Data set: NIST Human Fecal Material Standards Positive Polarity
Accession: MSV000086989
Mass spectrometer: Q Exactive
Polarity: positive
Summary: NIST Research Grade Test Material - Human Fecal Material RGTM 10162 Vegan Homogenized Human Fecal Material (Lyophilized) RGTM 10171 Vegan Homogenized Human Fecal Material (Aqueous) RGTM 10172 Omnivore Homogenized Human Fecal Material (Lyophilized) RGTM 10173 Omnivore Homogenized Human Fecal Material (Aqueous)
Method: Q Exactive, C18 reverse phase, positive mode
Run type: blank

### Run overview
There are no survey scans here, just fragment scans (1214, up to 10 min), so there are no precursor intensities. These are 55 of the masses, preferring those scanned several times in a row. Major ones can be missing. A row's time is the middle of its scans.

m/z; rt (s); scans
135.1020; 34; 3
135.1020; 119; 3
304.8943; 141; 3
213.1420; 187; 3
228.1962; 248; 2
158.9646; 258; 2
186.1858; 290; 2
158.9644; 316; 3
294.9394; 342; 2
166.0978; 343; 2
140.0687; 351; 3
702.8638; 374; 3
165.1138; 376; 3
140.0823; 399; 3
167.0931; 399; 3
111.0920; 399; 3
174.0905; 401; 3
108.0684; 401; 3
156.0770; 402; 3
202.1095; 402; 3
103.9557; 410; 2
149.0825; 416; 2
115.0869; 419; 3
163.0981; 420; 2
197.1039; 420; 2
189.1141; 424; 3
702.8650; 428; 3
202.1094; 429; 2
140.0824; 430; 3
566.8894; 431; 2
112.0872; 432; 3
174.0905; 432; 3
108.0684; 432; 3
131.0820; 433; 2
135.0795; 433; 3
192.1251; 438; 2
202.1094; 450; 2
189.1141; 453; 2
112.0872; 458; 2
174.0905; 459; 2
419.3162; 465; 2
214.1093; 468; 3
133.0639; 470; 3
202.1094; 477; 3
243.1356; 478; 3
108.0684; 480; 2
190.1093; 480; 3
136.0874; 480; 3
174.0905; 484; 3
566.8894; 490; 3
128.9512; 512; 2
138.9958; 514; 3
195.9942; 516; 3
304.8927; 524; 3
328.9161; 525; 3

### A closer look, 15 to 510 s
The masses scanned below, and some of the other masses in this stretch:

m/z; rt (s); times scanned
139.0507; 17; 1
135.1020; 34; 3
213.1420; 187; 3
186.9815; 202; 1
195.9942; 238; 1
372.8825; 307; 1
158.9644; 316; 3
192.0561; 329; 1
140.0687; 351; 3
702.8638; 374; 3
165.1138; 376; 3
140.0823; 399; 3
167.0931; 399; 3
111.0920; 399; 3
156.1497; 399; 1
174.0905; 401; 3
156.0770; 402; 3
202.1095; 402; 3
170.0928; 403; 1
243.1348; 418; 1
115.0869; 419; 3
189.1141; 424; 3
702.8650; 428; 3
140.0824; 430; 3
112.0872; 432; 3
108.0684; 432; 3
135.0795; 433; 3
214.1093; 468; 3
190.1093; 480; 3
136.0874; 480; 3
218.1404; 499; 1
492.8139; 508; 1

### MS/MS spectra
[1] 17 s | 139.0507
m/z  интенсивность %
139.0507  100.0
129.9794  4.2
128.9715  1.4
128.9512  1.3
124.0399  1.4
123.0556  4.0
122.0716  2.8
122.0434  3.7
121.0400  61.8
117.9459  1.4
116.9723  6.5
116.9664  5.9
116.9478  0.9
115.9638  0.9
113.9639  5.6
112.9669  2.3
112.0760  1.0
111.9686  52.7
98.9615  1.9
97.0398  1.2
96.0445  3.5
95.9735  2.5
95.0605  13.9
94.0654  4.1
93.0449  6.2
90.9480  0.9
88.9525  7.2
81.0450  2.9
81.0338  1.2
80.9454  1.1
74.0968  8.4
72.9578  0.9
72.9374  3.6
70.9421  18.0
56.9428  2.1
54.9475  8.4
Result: Likely formula C6H6N2O2 ([M+H]+, ion C6H7N2O2+).

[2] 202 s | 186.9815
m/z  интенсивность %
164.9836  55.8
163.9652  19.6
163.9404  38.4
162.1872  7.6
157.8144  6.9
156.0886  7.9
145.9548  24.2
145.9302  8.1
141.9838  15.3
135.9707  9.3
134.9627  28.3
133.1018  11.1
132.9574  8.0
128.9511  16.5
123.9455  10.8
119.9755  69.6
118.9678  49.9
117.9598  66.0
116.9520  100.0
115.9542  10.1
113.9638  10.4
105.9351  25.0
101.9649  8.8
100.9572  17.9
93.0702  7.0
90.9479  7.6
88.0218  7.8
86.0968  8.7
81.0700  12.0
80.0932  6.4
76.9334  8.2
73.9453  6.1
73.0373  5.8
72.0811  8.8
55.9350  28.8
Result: Reads as inorganic or metal-containing ion. Confidence 0.80.

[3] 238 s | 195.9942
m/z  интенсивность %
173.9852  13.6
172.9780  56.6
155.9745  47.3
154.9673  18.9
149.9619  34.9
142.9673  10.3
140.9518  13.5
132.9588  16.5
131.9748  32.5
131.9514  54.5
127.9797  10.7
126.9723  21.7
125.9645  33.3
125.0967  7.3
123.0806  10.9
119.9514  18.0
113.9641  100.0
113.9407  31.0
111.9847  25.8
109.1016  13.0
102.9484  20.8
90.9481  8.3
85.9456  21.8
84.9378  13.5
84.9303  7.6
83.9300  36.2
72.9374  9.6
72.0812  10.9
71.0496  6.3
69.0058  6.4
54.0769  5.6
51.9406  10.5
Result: Reads as inorganic or metal-containing ion. Confidence 0.80.

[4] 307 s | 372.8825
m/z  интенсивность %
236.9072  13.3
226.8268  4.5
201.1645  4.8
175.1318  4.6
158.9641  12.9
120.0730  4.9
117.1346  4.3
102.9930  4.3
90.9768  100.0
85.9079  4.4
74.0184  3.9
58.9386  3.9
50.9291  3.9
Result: Reads as inorganic or metal-containing ion. Confidence 0.80.

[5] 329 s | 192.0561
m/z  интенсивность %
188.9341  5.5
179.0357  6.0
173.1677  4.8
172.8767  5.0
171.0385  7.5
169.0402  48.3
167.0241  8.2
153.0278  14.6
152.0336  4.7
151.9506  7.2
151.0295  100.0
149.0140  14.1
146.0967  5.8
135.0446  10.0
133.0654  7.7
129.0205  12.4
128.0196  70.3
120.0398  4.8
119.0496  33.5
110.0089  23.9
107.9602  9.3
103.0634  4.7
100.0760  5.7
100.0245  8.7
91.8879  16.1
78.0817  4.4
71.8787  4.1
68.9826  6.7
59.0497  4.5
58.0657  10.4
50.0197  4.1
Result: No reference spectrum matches. No formula scored well.

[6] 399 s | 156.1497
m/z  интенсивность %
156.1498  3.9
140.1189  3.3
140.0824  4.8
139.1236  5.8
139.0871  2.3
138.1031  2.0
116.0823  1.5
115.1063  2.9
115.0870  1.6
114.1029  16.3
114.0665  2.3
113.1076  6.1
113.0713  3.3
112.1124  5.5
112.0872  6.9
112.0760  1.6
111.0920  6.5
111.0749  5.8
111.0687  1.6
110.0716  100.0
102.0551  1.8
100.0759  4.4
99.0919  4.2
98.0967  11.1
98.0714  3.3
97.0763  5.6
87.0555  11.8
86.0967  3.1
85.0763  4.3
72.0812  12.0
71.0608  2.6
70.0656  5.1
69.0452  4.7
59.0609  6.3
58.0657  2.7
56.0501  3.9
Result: Fragment formulas: 114.1029 C5H12N3+, 112.0872 C5H10N3+, 111.0920 C6H11N2+, 98.0967 C6H12N+, 72.0812 C4H10N+, 59.0609 C2H7N2+. Tentative composition C8H18N3+. Some main peaks are unassigned, so the spectrum may be mixed.

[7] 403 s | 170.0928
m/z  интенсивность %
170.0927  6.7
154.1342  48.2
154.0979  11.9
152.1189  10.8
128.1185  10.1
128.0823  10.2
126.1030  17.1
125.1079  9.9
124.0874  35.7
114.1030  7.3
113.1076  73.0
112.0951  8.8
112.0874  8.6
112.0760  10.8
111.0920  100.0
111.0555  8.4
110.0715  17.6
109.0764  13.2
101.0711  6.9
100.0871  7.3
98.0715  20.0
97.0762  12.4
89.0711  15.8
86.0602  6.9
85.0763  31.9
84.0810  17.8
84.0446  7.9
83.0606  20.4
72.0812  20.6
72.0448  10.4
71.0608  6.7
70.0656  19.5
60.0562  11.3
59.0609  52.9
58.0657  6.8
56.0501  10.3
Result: Likely formula C7H11N3O2 ([M+H]+, ion C7H12N3O2+). Confidence 0.76.
Chance of each structure:
  1-Methyl-L-histidine, Cn1cnc(CC(N)C(=O)O)c1 as [M+H]+, p=6%
  3-methylhistidine, C[n+]1c[nH]cc1CC(N)C(=O)O as [M+H]+, p=6%
  2-(1H-imidazol-5-ylmethylamino)propanoic acid, CC(NCc1cnc[nH]1)C(=O)O as [M+H]+, p=4%
  other, p=84%

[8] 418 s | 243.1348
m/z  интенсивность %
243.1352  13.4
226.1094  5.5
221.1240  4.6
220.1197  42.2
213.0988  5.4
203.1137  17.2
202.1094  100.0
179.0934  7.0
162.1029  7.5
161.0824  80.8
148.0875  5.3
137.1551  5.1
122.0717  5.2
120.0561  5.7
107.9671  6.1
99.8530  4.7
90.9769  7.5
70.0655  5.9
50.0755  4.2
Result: Tentative composition C12H15N6+. Another ion of the same compound would help confirm this. Confidence 0.80.

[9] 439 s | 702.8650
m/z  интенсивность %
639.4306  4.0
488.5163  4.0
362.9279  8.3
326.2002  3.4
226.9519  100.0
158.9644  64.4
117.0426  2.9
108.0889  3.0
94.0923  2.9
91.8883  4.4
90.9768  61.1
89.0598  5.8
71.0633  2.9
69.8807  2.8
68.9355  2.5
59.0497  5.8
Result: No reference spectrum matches. No formula scored well. Small ions: 89.0598 C4H9O2+, 59.0497 C3H7O+.

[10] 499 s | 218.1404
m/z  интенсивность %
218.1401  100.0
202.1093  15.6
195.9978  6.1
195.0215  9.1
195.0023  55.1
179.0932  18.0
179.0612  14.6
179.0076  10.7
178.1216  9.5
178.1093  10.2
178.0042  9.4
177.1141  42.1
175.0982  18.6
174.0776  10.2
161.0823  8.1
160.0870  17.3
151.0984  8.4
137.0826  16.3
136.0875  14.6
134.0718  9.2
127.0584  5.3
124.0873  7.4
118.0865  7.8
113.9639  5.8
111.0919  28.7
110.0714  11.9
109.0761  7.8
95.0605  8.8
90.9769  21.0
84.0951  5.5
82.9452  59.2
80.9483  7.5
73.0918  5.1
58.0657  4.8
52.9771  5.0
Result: Tentative composition C11H16N5+. This spectrum alone may not be enough to confirm it. Confidence 0.82.

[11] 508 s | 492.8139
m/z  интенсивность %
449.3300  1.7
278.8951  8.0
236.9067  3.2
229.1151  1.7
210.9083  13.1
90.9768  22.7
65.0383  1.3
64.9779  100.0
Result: Reads as inorganic or metal-containing ion. Confidence 0.80.

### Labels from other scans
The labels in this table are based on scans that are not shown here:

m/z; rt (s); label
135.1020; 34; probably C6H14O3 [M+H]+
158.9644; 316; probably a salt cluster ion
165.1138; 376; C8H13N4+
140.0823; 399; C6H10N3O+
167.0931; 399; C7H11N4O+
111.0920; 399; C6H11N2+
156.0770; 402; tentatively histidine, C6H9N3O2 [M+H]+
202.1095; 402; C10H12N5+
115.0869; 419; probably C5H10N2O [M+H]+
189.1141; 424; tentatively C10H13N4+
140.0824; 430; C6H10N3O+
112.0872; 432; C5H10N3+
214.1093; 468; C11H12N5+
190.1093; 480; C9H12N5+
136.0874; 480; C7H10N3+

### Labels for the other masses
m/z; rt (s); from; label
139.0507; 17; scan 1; probably C6H6N2O2 [M+H]+
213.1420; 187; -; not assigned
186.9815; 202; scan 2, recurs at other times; probably an inorganic or metal-containing ion (perhaps background, or a peak's tail)
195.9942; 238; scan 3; probably an inorganic or metal-containing ion
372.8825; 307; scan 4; probably an inorganic or metal-containing ion
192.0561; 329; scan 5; not assigned
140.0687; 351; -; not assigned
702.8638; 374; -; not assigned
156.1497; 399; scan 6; tentatively C8H18N3+ (the spectrum may be mixed)
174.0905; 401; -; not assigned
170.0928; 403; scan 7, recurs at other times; probably C7H11N3O2 [M+H]+ (perhaps background, or a peak's tail)
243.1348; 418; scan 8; tentatively C12H15N6+
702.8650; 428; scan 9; not assigned
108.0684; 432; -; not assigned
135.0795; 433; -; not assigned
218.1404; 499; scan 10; tentatively C11H16N5+
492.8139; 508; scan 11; probably an inorganic or metal-containing ion